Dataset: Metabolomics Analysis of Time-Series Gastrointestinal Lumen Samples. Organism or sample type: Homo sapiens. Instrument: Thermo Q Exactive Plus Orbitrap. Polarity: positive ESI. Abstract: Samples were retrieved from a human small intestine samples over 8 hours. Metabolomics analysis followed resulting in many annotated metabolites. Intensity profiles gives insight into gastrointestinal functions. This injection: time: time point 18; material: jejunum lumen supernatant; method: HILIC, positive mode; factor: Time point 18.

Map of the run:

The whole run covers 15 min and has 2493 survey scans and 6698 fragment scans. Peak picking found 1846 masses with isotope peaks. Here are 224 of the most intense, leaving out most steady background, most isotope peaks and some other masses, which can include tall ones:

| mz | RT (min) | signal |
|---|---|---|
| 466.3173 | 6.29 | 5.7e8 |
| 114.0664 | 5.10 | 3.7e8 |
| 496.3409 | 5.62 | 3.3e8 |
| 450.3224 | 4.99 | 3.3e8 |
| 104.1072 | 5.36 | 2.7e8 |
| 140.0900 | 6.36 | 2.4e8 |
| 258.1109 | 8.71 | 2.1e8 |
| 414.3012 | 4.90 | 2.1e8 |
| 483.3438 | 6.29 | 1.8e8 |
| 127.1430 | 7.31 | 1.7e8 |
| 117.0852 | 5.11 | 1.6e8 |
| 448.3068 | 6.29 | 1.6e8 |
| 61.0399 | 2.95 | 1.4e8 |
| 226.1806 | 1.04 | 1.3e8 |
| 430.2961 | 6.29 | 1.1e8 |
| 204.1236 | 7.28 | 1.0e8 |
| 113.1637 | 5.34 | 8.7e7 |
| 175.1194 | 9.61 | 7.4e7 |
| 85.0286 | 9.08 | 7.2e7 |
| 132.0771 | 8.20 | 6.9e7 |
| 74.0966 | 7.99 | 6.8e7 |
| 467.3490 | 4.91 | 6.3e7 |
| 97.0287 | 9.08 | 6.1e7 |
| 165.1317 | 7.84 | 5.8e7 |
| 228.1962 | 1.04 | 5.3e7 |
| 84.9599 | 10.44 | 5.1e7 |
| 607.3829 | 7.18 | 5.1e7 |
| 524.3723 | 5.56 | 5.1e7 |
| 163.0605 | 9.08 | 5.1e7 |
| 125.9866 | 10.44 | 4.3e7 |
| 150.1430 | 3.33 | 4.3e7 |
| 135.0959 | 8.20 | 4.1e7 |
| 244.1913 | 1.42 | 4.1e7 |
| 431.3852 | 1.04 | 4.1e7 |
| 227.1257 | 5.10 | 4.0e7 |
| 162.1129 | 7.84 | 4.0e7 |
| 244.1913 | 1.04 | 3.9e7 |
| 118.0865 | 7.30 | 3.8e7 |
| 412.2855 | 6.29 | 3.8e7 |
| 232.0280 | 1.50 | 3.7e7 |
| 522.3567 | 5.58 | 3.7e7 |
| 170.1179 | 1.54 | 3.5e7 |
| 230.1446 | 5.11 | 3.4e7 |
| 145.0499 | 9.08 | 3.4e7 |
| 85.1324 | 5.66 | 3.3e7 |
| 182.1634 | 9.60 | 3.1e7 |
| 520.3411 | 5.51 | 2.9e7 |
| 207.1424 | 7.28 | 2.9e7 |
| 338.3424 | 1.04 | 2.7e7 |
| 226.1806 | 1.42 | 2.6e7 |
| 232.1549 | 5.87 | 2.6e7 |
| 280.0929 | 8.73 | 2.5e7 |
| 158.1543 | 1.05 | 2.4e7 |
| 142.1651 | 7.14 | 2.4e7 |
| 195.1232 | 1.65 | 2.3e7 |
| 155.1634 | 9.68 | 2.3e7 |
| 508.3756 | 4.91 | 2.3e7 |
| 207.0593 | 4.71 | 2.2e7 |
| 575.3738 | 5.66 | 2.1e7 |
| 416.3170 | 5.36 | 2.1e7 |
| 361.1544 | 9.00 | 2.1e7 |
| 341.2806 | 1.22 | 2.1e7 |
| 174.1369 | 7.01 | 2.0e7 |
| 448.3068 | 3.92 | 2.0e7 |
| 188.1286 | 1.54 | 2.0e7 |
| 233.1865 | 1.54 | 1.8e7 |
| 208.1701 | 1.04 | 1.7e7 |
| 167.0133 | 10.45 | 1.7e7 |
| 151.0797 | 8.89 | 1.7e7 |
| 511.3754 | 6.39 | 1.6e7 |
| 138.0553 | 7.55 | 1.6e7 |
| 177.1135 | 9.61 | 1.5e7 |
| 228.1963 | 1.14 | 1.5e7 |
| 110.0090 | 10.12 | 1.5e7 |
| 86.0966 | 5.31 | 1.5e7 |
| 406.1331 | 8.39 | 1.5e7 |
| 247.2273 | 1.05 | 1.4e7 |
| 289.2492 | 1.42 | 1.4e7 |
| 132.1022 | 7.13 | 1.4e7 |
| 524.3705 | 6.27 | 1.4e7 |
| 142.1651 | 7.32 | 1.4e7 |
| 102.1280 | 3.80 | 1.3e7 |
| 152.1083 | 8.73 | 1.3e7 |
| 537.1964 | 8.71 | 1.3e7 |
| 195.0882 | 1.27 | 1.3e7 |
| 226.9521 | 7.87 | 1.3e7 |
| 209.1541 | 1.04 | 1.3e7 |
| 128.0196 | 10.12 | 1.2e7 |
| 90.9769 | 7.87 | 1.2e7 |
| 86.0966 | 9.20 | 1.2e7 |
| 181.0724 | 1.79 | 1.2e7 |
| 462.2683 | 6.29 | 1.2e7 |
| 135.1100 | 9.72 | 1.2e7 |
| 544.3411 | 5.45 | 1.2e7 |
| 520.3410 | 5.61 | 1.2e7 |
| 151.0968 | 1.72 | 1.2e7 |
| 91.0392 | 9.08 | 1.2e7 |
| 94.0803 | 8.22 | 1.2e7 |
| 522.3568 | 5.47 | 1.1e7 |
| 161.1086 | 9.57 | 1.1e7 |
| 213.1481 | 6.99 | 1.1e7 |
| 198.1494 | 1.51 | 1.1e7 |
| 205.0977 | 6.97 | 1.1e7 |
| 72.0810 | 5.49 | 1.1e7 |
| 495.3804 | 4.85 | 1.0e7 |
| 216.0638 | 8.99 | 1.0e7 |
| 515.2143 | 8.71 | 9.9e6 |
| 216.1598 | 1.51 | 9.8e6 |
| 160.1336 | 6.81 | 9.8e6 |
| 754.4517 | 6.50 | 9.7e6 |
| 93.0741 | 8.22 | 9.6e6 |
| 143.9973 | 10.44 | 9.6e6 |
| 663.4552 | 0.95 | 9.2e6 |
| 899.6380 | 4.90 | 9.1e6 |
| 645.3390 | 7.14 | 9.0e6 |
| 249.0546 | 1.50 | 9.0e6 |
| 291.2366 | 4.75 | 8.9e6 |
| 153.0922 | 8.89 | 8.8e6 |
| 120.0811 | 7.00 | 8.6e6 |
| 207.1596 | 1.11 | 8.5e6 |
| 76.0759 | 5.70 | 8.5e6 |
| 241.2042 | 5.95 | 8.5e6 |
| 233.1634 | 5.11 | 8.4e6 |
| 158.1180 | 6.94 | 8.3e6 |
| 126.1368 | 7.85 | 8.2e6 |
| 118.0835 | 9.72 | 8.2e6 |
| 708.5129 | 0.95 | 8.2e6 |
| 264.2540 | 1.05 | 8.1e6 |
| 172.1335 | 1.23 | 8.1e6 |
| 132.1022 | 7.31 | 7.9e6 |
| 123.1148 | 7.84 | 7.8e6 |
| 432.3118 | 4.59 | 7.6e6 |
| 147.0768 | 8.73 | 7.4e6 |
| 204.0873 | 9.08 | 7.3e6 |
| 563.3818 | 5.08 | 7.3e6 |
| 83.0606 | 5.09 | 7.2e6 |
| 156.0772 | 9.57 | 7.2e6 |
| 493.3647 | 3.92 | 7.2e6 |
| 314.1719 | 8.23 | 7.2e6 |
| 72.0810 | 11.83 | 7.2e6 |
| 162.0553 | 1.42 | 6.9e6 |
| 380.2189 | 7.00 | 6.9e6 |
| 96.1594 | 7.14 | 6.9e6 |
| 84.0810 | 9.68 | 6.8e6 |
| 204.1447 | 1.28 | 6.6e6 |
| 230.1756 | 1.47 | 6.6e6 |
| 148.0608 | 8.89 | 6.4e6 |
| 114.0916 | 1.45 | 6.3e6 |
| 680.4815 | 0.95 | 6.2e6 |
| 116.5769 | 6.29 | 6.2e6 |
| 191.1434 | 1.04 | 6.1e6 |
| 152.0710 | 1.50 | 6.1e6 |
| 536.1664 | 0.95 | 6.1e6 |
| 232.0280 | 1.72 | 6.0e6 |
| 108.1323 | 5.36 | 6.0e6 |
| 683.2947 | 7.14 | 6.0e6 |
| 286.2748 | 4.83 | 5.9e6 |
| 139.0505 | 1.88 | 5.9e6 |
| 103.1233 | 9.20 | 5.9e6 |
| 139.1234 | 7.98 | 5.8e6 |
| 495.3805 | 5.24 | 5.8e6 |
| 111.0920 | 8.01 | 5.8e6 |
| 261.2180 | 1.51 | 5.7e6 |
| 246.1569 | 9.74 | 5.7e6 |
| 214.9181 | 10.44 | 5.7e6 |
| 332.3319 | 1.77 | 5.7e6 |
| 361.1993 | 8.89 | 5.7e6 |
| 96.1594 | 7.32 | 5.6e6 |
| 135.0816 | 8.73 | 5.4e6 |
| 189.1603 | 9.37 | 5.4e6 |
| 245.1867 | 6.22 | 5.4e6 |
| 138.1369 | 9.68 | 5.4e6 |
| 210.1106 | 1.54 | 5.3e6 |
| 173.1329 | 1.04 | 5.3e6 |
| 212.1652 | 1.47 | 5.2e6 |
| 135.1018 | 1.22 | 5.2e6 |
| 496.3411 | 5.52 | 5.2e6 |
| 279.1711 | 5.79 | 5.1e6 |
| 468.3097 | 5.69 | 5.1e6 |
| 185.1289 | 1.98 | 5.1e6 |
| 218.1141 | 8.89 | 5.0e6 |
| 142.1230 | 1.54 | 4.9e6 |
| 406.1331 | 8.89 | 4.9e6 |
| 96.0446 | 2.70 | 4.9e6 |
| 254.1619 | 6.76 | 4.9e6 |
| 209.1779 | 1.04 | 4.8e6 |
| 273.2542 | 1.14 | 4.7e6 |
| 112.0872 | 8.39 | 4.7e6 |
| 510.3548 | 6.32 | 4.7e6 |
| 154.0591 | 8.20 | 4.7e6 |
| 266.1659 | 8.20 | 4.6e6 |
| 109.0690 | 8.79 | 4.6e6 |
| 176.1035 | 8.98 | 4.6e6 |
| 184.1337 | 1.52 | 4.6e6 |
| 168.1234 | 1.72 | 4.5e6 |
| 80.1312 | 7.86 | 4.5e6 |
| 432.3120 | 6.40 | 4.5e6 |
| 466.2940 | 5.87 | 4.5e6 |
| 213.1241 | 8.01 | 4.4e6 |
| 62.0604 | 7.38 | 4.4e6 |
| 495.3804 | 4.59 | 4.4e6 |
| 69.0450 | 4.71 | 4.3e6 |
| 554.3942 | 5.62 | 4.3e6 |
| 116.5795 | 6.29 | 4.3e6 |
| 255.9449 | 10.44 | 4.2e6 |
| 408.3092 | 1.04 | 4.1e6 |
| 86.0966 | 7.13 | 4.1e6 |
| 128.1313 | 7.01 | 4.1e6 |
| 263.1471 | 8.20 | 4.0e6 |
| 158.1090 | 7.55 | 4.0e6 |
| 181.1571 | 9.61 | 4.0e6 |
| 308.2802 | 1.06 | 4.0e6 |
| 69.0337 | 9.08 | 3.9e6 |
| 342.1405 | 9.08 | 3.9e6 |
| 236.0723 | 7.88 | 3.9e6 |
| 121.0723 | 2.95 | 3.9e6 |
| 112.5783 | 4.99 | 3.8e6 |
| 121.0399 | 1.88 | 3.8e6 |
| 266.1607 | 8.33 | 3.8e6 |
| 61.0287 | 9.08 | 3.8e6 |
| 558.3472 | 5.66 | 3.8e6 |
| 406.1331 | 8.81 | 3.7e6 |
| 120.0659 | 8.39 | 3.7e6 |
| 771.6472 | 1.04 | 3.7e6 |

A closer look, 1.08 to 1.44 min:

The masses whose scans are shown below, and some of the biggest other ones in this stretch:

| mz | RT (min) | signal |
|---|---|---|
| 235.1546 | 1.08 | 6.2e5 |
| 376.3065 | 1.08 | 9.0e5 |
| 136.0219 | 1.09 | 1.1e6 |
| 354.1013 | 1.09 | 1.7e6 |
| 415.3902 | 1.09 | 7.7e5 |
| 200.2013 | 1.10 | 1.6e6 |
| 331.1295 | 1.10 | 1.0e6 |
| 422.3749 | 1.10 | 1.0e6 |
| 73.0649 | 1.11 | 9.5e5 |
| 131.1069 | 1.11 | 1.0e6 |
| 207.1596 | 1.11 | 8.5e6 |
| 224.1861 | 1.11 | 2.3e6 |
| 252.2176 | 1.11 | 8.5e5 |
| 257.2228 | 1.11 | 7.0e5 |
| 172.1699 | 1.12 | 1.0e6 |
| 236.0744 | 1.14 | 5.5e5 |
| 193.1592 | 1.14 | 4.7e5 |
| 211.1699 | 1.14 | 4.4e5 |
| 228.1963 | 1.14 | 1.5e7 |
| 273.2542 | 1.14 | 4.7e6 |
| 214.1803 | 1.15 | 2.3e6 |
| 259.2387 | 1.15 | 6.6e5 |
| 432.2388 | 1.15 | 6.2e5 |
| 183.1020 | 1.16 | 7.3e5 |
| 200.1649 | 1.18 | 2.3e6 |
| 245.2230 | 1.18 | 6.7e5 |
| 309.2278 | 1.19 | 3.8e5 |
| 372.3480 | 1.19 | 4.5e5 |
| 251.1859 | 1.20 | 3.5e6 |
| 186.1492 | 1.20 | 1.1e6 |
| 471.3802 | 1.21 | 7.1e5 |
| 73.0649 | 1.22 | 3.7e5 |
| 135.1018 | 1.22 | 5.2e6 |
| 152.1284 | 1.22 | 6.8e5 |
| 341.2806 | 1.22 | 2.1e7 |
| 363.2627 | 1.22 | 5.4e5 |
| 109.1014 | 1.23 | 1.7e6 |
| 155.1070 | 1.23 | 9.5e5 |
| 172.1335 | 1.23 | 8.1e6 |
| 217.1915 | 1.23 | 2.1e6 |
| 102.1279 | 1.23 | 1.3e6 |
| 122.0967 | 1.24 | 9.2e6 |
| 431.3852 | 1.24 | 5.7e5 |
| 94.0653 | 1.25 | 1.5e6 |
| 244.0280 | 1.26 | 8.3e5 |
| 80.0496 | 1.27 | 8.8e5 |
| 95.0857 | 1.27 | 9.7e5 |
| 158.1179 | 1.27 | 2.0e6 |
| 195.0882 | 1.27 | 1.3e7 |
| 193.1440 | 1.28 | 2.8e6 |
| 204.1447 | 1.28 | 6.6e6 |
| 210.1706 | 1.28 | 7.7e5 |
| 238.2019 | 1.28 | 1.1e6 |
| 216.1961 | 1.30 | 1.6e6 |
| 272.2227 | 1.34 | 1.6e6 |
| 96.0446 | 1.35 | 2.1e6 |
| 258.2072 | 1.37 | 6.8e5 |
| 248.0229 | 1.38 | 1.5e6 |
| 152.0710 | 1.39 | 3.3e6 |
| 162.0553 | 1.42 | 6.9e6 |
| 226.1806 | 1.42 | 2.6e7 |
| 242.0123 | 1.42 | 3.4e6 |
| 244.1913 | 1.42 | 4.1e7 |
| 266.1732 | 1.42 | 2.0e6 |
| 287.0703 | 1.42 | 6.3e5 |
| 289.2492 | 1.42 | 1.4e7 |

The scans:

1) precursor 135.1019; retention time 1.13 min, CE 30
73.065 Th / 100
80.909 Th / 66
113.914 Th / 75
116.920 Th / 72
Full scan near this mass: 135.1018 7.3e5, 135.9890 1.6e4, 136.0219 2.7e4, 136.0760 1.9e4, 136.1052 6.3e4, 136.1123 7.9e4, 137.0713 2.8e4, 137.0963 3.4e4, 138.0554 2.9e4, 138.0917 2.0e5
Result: Likely formula C6H14O3 ([M+H]+, ion C6H15O3+). Some main peaks are unassigned, so the spectrum may be mixed.

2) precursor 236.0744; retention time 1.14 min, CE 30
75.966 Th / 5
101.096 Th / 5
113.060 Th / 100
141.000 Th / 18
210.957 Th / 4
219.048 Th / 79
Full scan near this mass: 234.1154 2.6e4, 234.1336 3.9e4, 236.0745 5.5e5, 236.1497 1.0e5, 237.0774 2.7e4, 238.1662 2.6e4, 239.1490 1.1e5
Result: [M+NH4]+ of C12H10O2S: Diphenylsulfone, O=S(=O)(c1ccccc1)c1ccccc1. Confidence 0.93.
Fragment ions: 113.060 C6H9O2+; 141.000 C6H5O2S+ from *S(=O)(=O)c1ccccc1; 219.048 C12H11O2S+ (loss of NH3)
Structure candidates for C12H10O2S [M+NH4]+, most likely first: 0.93 Diphenylsulfone, O=S(=O)(c1ccccc1)c1ccccc1; 0.07 not listed

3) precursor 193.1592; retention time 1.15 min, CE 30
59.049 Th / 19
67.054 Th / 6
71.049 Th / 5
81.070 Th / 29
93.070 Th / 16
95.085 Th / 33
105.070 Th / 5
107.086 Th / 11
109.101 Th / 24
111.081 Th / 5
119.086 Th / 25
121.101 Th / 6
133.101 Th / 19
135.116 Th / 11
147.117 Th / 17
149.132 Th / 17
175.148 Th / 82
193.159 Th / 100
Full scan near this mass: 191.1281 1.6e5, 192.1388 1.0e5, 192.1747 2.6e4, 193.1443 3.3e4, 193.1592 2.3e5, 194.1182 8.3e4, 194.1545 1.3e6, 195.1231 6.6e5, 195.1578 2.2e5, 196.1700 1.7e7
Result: Composition C13H21O+; not identified further. May be an in-source fragment. Confidence 1.00.
Fragment ions: 59.049 C3H7O+; 67.054 C5H7+; 71.049 C4H7O+; 81.070 C6H9+; 93.070 C7H9+; 95.085 C7H11+ (loss of C6H10O); 105.070 C8H9+ (loss of C5H12O); 107.086 C8H11+ (loss of C5H10O); 109.101 C8H13+ (loss of C5H8O); 111.081 C7H11O+ (loss of C6H10); 119.086 C9H11+ (loss of C4H10O); 121.101 C9H13+ (loss of C4H8O); 133.101 C10H13+ (loss of C3H8O); 135.116 C10H15+ (loss of C3H6O); 147.117 C11H15+ (loss of C2H6O); 149.132 C11H17+ (loss of C2H4O); 175.148 C13H19+ (loss of H2O); 193.159 C13H21O+ (precursor)

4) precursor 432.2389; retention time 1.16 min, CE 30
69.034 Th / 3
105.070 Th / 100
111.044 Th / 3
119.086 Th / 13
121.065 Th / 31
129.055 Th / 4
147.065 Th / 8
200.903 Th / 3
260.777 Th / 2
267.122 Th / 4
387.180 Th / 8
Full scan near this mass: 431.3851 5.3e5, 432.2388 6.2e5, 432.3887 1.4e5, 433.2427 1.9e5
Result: Likely formula C24H30O6 ([M+NH4]+, ion C24H34NO6+). Confidence 0.97.
Fragment ions: 105.070 C8H9+; 119.086 C9H11+; 121.065 C8H9O+; 129.055 C6H9O3+; 147.065 C6H11O4+; 387.180 C22H27O6+ (loss of C2H7N)

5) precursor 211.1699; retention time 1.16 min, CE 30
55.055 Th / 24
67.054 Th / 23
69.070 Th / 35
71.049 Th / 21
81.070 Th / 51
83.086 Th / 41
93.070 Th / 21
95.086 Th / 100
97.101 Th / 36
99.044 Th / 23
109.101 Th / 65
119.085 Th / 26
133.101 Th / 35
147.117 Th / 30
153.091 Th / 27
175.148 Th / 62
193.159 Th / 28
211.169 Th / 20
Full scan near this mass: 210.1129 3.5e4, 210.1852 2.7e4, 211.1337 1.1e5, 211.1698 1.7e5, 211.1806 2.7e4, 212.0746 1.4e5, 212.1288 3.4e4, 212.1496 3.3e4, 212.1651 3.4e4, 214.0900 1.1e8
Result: Composition C13H23O2+; not identified further. Confidence 1.00.
Fragment ions: 55.055 C4H7+; 67.054 C5H7+; 69.070 C5H9+; 71.049 C4H7O+; 81.070 C6H9+; 83.086 C6H11+; 93.070 C7H9+; 95.086 C7H11+; 97.101 C7H13+; 99.044 C5H7O2+; 109.101 C8H13+; 133.101 C10H13+; 147.117 C11H15+; 153.091 C9H13O2+ (loss of C4H10); 175.148 C13H19+ (loss of 2 H2O); 193.159 C13H21O+ (loss of H2O); 211.169 C13H23O2+ (precursor)

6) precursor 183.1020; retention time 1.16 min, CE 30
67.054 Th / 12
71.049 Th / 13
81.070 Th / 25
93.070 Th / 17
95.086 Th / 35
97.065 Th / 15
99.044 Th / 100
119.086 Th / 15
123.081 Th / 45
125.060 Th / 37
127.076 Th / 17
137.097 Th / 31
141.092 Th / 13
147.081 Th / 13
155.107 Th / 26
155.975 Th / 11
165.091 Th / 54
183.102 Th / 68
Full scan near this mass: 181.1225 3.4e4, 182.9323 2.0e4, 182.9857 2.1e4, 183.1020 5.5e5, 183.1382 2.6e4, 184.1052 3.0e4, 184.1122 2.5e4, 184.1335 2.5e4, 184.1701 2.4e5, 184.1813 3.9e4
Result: Composition C10H15O3+; not identified further. Confidence 1.00.
Fragment ions: 67.054 C5H7+; 71.049 C4H7O+; 81.070 C6H9+; 93.070 C7H9+ (loss of C3H6O3); 95.086 C7H11+ (loss of C3H4O3); 97.065 C6H9O+ (loss of C4H6O2); 99.044 C5H7O2+ (loss of C5H8O); 119.086 C9H11+ (loss of CH2O2 + H2O); 123.081 C8H11O+ (loss of C2H4O2); 125.060 C7H9O2+ (loss of C3H6O); 127.076 C7H11O2+ (loss of C3H4O); 137.097 C9H13O+ (loss of CH2O2); 141.092 C8H13O2+ (loss of C2H2O); 147.081 C10H11O+ (loss of 2 H2O); 155.107 C9H15O2+ (loss of CO); 165.091 C10H13O2+ (loss of H2O); 183.102 C10H15O3+ (precursor)

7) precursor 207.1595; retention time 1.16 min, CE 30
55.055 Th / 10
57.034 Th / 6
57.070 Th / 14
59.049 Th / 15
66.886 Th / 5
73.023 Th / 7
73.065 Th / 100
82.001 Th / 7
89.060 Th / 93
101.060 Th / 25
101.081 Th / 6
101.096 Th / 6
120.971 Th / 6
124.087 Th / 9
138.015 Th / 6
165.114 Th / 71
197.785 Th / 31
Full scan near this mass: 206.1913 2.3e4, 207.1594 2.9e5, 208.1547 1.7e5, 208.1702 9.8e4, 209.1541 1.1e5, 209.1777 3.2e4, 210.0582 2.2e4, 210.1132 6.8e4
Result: [M+H]+ of C10H22O4; best candidate, uncertain: Triethylene glycol monobutyl ether, CCCCOCCOCCOCCO. Confidence 0.69. Class: Organooxygen compounds.
Fragment ions: 55.055 C4H7+; 57.034 C3H5O+; 57.070 C4H9+; 59.049 C3H7O+; 73.065 C4H9O+; 89.060 C4H9O2+; 101.060 C5H9O2+; 101.096 C6H13O+
Structure candidates for C10H22O4 [M+H]+, most likely first: 0.69 Triethylene glycol monobutyl ether, CCCCOCCOCCOCCO; 0.31 not listed

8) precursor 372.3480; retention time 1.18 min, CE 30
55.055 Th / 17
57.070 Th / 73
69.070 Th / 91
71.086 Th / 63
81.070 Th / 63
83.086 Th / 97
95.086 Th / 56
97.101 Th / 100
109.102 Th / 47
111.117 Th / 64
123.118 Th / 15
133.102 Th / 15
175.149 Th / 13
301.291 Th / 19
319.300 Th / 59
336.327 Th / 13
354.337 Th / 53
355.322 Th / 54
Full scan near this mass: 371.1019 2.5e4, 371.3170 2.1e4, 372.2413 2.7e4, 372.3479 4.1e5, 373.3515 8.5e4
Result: Composition C22H46NO3+; not identified further. Confidence 1.00.
Fragment ions: 55.055 C4H7+; 57.070 C4H9+; 69.070 C5H9+; 71.086 C5H11+; 81.070 C6H9+; 83.086 C6H11+; 95.086 C7H11+; 97.101 C7H13+; 109.102 C8H13+; 111.117 C8H15+; 123.118 C9H15+; 133.102 C10H13+; 175.149 C13H19+; 319.300 C22H39O+ (loss of 2 H2O + NH3); 336.327 C22H42NO+ (loss of 2 H2O); 354.337 C22H44NO2+ (loss of H2O); 355.322 C22H43O3+ (loss of NH3)

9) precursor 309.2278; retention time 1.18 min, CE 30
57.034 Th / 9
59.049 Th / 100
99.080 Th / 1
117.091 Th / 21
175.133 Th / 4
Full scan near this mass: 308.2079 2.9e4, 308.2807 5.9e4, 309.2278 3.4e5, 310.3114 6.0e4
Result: Likely formula C15H32O6 ([M+H]+, ion C15H33O6+). Confidence 1.00. Class: Organooxygen compounds.
Fragment ions: 57.034 C3H5O+; 59.049 C3H7O+; 117.091 C6H13O2+; 175.133 C9H19O3+
Structure candidates for C15H32O6 [M+H]+, most likely first: 0.28 PPG (5), CC(O)COC(C)COC(C)COC(C)COC(C)CO; 0.08 CC(O)COCC(C)OC(C)COCC(C)OC(C)CO; 0.04 CC(O)COC(C)COCC(C)OCC(C)OCC(C)O; 0.03 OCCCOCCCOCCCOCCCOCCCO; 0.57 not listed

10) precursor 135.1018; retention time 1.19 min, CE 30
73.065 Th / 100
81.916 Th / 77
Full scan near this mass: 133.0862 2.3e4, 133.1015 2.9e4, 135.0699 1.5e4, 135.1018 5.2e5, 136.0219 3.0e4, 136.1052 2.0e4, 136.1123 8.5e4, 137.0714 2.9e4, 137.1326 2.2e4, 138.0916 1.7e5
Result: [M+H]+ of C6H14O3; best candidate, uncertain: 2-(2-Ethoxyethoxy)ethanol, CCOCCOCCO. Confidence 0.54. Class: Organooxygen compounds. This scan alone may not settle the call.
Fragment ions: 73.065 C4H9O+ (loss of C2H6O2)
Structure candidates for C6H14O3 [M+H]+, most likely first: 0.54 2-(2-Ethoxyethoxy)ethanol, CCOCCOCCO; 0.46 not listed

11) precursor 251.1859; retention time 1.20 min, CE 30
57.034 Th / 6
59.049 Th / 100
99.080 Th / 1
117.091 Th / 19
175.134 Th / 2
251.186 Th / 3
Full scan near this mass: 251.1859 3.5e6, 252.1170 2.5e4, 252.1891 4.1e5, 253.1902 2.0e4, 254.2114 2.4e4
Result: [M+H]+ of C12H26O5; best candidate, uncertain: Tetrapropylene glycol, CC(O)COC(C)COC(C)COC(C)CO. Confidence 0.54. Class: Organooxygen compounds.
Fragment ions: 57.034 C3H5O+; 59.049 C3H7O+; 117.091 C6H13O2+; 251.186 C12H27O5+ (precursor)
Structure candidates for C12H26O5 [M+H]+, most likely first: 0.54 Tetrapropylene glycol, CC(O)COC(C)COC(C)COC(C)CO; 0.07 CC(O)COCC(C)OC(C)COCC(C)O; 0.06 1-[2-[2-(2-hydroxypropoxy)propoxy]propoxy]propan-2-ol, CC(O)COCC(C)OCC(C)OCC(C)O; 0.04 3-[3-[3-(3-hydroxypropoxy)propoxy]propoxy]propan-1-ol, OCCCOCCCOCCCOCCCO; 0.29 not listed

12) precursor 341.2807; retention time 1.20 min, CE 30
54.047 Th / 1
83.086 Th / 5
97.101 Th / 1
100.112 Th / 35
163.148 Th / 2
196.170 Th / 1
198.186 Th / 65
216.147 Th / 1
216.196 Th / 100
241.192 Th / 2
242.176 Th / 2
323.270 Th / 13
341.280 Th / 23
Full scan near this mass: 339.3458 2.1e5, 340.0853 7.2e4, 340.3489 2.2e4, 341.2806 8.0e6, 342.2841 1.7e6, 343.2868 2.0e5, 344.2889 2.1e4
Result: CUDA (internal standard), C19H36N2O3, [M+H]+, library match (level 2). SMILES O=C(O)CCCCCCCCCCCN=C(O)NC1CCCCC1 Chain, branch and double-bond positions are not determined. Belongs to Lipids and lipid-like molecules > Fatty Acyls.
Fragment ions: 83.086 C6H11+; 97.101 C7H13+; 100.112 C6H14N+; 163.148 C12H19+; 196.170 C12H22NO+; 198.186 C12H24NO+; 216.196 C12H26NO2+; 241.192 C13H25N2O2+; 242.176 C13H24NO3+ (loss of C6H13N); 323.270 C19H35N2O2+ (loss of H2O); 341.280 C19H37N2O3+ (precursor)

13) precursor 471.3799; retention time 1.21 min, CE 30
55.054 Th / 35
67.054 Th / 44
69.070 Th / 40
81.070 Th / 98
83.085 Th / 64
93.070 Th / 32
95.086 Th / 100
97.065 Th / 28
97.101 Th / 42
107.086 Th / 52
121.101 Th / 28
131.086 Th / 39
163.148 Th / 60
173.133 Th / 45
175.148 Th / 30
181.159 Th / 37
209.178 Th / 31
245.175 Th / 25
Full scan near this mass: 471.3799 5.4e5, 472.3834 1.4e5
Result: Ranked ion formulas (unconfirmed): C26H51N2O5+ 0.57. Under C26H51N2O5+: fragment formulas: 245.175 C13H25O4+, 181.159 C12H21O+, 175.148 C13H19+, 173.133 C13H17+, 163.148 C12H19+, 131.086 C10H11+, 121.101 C9H13+, 107.086 C8H11+, 97.101 C7H13+, 97.065 C6H9O+, 95.086 C7H11+, 93.070 C7H9+, 83.085 C6H11+, 81.070 C6H9+, 69.070 C5H9+, 67.054 C5H7+, 55.054 C4H7+. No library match.

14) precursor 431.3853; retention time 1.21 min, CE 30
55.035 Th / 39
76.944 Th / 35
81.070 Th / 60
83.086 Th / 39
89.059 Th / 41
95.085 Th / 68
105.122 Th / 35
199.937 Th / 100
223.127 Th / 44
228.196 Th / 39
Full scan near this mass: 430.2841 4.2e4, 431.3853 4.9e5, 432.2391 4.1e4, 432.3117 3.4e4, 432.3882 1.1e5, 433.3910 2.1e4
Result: Best ion formula, uncertain: C24H51N2O4+. This scan alone may not settle the call. Some main peaks are unassigned, so the spectrum may be mixed.

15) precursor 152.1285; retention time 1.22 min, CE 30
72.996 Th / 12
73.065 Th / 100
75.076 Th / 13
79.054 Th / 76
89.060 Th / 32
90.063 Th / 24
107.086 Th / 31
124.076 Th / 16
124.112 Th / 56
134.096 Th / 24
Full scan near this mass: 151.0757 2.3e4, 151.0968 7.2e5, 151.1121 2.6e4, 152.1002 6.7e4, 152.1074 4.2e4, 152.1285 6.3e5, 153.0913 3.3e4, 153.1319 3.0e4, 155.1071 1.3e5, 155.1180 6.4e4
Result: Likely 2-(2-Ethoxyethoxy)ethanol, CCOCCOCCO (C6H14O3, [M+NH4]+).

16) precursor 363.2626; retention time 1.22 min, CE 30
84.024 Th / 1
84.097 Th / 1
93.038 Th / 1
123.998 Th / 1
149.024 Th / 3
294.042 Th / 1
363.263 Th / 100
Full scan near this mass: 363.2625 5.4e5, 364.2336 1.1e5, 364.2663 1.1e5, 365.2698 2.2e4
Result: Elutes with scan 12, and together they fit one molecule, C19H36N2O3, as [M+H]+ there and [M+Na]+ here. That would make the ion C19H36N2NaO3+.

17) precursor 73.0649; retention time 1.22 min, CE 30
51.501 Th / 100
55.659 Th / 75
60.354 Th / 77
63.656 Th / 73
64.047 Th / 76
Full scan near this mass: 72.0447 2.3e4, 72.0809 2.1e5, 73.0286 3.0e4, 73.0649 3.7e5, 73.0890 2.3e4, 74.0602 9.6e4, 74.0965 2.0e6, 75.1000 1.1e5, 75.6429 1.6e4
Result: Comes out with scan 15, whose fragments include this mass, so it may be a piece formed before the scan. Without that clue: Composition C4H9O+; not identified further. This scan alone may not settle the call.

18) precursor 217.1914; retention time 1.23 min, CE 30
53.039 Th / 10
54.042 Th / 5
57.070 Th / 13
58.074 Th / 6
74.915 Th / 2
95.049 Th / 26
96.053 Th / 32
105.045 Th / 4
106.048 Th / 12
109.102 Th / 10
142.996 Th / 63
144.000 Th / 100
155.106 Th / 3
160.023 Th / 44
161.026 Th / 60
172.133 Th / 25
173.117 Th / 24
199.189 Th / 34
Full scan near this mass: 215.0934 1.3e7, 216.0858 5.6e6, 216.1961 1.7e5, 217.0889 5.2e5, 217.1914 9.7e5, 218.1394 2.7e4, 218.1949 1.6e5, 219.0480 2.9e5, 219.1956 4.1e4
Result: Composition C11H25N2O2+; not identified further. This ion alone may not settle the call. Some main peaks are unassigned, so the spectrum may be mixed.

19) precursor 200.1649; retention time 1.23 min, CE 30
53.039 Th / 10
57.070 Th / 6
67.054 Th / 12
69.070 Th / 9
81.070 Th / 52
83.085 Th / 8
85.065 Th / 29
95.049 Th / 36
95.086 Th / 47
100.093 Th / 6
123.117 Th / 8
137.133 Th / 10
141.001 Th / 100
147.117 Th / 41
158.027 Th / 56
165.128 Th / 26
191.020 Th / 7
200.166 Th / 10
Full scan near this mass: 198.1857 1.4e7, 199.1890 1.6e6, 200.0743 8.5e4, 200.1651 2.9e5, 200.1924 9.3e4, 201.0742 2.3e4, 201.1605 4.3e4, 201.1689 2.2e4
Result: Composition C11H22NO2+; not identified further. Confidence 0.97.
Fragment ions: 53.039 C4H5+; 57.070 C4H9+; 67.054 C5H7+; 69.070 C5H9+; 81.070 C6H9+; 83.085 C6H11+; 85.065 C5H9O+; 95.049 C6H7O+; 95.086 C7H11+; 123.117 C9H15+ (loss of C2H7NO2); 137.133 C10H17+ (loss of CH5NO2); 147.117 C11H15+ (loss of 2 H2O + NH3); 165.128 C11H17O+ (loss of H2O + NH3); 200.166 C11H22NO2+ (precursor)

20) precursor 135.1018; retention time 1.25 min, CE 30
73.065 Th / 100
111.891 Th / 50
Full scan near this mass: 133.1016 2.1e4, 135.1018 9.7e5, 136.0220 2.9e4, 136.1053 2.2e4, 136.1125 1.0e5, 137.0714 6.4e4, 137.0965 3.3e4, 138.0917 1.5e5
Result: [M+H]+ of C6H14O3; best candidate, uncertain: 2-(2-Ethoxyethoxy)ethanol, CCOCCOCCO. Confidence 0.54. Class: Organooxygen compounds. This scan alone may not settle the call.
Fragment ions: 73.065 C4H9O+ (loss of C2H6O2)
Structure candidates for C6H14O3 [M+H]+, most likely first: 0.54 2-(2-Ethoxyethoxy)ethanol, CCOCCOCCO; 0.46 not listed

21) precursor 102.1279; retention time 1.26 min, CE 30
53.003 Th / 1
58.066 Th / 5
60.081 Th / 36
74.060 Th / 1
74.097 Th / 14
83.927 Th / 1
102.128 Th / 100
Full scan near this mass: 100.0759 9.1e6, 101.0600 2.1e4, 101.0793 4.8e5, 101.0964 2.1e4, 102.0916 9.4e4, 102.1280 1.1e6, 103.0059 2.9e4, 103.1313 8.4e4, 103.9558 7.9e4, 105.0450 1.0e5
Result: Composition C6H16N+; not identified further. Confidence 1.00. Class: Organonitrogen compounds.
Fragment ions: 58.066 C3H8N+ (loss of C3H8); 60.081 C3H10N+ (loss of C3H6); 74.097 C4H12N+ (loss of C2H4); 102.128 C6H16N+ (precursor)

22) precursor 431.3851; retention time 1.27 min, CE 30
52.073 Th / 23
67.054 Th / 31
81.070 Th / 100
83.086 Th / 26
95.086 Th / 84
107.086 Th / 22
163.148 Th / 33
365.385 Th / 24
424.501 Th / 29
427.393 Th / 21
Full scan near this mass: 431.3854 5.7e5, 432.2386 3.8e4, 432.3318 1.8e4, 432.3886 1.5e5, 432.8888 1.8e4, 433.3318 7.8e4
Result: Best ion formula, uncertain: C24H51N2O4+. This scan alone may not settle the call. Confidence 0.78.
Fragment ions: 67.054 C5H7+; 81.070 C6H9+; 83.086 C6H11+; 95.086 C7H11+; 107.086 C8H11+; 163.148 C12H19+

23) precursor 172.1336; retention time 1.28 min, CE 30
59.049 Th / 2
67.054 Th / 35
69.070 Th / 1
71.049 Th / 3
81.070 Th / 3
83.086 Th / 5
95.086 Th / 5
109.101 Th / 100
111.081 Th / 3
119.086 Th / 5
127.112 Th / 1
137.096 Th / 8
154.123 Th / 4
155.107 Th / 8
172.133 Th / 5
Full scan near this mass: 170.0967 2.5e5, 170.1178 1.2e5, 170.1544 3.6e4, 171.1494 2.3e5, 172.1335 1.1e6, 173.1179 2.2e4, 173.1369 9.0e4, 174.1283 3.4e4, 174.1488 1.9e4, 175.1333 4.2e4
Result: Composition C9H18NO2+; not identified further. Confidence 1.00.
Fragment ions: 67.054 C5H7+; 83.086 C6H11+ (loss of C3H7NO2); 95.086 C7H11+ (loss of C2H7NO2); 109.101 C8H13+ (loss of CH5NO2); 119.086 C9H11+ (loss of 2 H2O + NH3); 137.096 C9H13O+ (loss of H2O + NH3); 154.123 C9H16NO+ (loss of H2O); 155.107 C9H15O2+ (loss of NH3); 172.133 C9H18NO2+ (precursor)

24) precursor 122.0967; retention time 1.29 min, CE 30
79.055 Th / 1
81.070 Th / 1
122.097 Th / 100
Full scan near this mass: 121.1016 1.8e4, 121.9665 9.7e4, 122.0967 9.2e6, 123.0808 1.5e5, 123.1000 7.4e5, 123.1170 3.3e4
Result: Composition C8H12N+; not identified further. This scan alone may not settle the call. Confidence 0.98.
Fragment ions: 79.055 C6H7+ (loss of C2H5N); 81.070 C6H9+ (loss of C2H3N); 122.097 C8H12N+ (precursor)

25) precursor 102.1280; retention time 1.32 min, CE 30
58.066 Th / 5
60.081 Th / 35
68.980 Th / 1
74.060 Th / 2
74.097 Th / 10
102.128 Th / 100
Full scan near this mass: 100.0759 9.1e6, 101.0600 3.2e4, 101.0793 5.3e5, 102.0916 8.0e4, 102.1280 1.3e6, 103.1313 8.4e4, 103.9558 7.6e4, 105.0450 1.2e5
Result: Composition C6H16N+; not identified further. Confidence 1.00. Class: Organonitrogen compounds.
Fragment ions: 58.066 C3H8N+ (loss of C3H8); 60.081 C3H10N+ (loss of C3H6); 74.097 C4H12N+ (loss of C2H4); 102.128 C6H16N+ (precursor)

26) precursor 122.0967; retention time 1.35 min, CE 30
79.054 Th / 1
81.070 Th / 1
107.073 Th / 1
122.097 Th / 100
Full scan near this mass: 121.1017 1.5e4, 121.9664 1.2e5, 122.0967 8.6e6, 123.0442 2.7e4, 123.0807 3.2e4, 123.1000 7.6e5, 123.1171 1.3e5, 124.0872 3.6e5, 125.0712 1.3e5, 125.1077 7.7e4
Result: Composition C8H12N+; not identified further. Confidence 1.00.
Fragment ions: 79.054 C6H7+ (loss of C2H5N); 81.070 C6H9+ (loss of C2H3N); 107.073 C7H9N+•; 122.097 C8H12N+ (precursor)

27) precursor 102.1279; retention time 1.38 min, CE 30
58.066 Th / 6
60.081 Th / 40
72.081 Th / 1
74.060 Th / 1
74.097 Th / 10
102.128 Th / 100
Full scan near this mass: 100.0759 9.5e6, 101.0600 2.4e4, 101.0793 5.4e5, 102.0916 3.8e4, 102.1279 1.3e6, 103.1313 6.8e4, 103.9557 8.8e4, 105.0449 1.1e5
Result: Composition C6H16N+; not identified further. Confidence 1.00. Class: Organonitrogen compounds.
Fragment ions: 58.066 C3H8N+ (loss of C3H8); 60.081 C3H10N+ (loss of C3H6); 74.097 C4H12N+ (loss of C2H4); 102.128 C6H16N+ (precursor)

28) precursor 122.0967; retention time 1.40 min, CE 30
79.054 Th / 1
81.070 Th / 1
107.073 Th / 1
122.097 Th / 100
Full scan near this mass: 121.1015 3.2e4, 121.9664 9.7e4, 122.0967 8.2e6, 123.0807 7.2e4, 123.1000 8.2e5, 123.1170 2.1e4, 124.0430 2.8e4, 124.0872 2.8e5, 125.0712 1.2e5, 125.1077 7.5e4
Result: Composition C8H12N+; not identified further. Confidence 1.00.
Fragment ions: 79.054 C6H7+ (loss of C2H5N); 81.070 C6H9+ (loss of C2H3N); 107.073 C7H9N+•; 122.097 C8H12N+ (precursor)

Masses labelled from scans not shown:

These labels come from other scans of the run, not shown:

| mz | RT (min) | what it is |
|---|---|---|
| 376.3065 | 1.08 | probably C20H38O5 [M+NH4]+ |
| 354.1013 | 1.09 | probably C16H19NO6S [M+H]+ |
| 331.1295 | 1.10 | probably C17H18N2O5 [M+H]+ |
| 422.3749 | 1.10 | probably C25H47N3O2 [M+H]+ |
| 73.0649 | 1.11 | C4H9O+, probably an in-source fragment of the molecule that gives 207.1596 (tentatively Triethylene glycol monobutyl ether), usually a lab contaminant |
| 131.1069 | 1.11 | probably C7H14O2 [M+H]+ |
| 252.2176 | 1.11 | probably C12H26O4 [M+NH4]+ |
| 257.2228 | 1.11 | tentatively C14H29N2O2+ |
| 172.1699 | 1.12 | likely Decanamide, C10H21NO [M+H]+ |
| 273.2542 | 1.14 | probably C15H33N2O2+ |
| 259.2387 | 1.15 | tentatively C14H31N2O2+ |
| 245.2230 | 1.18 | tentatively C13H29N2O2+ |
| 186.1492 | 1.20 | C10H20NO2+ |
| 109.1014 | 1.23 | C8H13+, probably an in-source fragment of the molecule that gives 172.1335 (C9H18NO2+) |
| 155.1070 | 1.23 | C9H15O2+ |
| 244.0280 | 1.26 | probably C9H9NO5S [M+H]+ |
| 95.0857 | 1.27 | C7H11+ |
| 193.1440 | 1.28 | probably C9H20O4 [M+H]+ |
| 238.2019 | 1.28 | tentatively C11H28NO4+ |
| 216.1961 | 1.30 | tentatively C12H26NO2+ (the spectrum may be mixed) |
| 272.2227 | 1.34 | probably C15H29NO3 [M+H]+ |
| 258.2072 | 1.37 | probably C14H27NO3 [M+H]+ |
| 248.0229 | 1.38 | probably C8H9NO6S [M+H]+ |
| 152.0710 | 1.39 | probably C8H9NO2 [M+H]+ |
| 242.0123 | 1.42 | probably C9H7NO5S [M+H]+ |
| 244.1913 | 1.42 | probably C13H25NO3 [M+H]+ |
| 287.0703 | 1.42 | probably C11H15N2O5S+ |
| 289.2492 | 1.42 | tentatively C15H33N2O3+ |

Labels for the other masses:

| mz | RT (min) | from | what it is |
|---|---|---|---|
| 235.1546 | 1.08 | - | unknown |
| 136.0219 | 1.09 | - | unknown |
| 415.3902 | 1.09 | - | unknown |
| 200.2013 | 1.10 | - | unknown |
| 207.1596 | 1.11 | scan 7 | tentatively Triethylene glycol monobutyl ether, C10H22O4 [M+H]+, usually a lab contaminant |
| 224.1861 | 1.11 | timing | probably [M+NH4]+ of the molecule that gives 207.1596 (tentatively Triethylene glycol monobutyl ether), usually a lab contaminant |
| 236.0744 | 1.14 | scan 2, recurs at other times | Diphenylsulfone, C12H10O2S [M+NH4]+, usually a lab contaminant (perhaps background, or a peak's tail) |
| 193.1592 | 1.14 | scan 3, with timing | probably [M+H-H2O]+ of the molecule that gives 211.1699 (C13H22O2) |
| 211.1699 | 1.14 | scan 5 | C13H23O2+, which with 228.1963 and 193.1592 fits [M+H]+ of C13H22O2 |
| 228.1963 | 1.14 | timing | probably [M+NH4]+ of the molecule that gives 211.1699 (C13H22O2) |
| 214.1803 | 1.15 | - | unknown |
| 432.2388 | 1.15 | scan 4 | probably C24H30O6 [M+NH4]+ |
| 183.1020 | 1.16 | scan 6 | C10H15O3+ |
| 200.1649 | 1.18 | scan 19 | C11H22NO2+ |
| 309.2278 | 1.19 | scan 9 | probably C15H32O6 [M+H]+ |
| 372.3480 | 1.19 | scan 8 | C22H46NO3+ |
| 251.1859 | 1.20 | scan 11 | tentatively Tetrapropylene glycol, C12H26O5 [M+H]+, usually a lab contaminant |
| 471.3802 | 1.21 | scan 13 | unknown |
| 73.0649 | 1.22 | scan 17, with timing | C4H9O+, probably an in-source fragment of the molecule that gives 152.1284 (likely 2-(2-Ethoxyethoxy)ethanol), usually a lab contaminant |
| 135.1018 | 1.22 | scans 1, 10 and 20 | tentatively 2-(2-Ethoxyethoxy)ethanol, C6H14O3 [M+H]+, usually a lab contaminant |
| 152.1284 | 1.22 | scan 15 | likely 2-(2-Ethoxyethoxy)ethanol, C6H14O3 [M+NH4]+, usually a lab contaminant |
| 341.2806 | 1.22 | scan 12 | putatively CUDA (internal standard) or an isomer, C19H36N2O3 [M+H]+, often an added standard |
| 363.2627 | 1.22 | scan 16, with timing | probably [M+Na]+ of the molecule that gives 341.2806 (putatively CUDA (internal standard) or an isomer), often an added standard |
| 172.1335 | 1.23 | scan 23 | C9H18NO2+ |
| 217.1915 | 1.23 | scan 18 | probably C11H25N2O2+ (the spectrum may be mixed) |
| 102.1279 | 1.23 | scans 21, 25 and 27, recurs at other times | C6H16N+ (perhaps background, or a peak's tail) |
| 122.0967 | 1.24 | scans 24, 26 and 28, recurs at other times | probably C8H12N+ (perhaps background, or a peak's tail) |
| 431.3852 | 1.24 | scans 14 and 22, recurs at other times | tentatively C24H51N2O4+ (the spectrum may be mixed) (perhaps background, or a peak's tail) |
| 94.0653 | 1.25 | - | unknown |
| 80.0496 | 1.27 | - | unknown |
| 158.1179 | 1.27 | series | likely a PEG-type polymer or detergent, one of a series with steps of C2H4O |
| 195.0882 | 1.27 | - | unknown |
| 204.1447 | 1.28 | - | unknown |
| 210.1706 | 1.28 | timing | probably [M+NH4]+ of the molecule that gives 193.1440 (C9H20O4) |
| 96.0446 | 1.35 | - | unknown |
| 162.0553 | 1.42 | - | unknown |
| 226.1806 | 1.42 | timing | probably [M+H-H2O]+ of the molecule that gives 244.1913 (C13H25NO3) |
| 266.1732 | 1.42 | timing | probably [M+Na]+ of the molecule that gives 244.1913 (C13H25NO3) |

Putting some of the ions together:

- At 1.11 min, 3 masses probably come from one molecule, tentatively Triethylene glycol monobutyl ether (C10H22O4), usually a lab contaminant: 207.1596 [M+H]+, 224.1861 [M+NH4]+ and 73.0649 fragment.
- At 1.14 min, 3 masses probably come from one molecule, C13H22O2: 211.1699 [M+H]+, 228.1963 [M+NH4]+ and 193.1592 [M+H-H2O]+.
- At 1.22 min, 2 masses probably come from one molecule, putatively CUDA (internal standard) or an isomer (C19H36N2O3), often an added standard: 341.2806 [M+H]+ and 363.2627 [M+Na]+.
- At 1.22 min, 2 masses probably come from one molecule, likely 2-(2-Ethoxyethoxy)ethanol (C6H14O3), usually a lab contaminant: 152.1284 [M+NH4]+ and 73.0649 fragment.
- At 1.28 min, 2 masses probably come from one molecule, C9H20O4: 193.1440 [M+H]+ and 210.1706 [M+NH4]+.
- At 1.42 min, 3 masses probably come from one molecule, C13H25NO3: 244.1913 [M+H]+, 266.1732 [M+Na]+ and 226.1806 [M+H-H2O]+.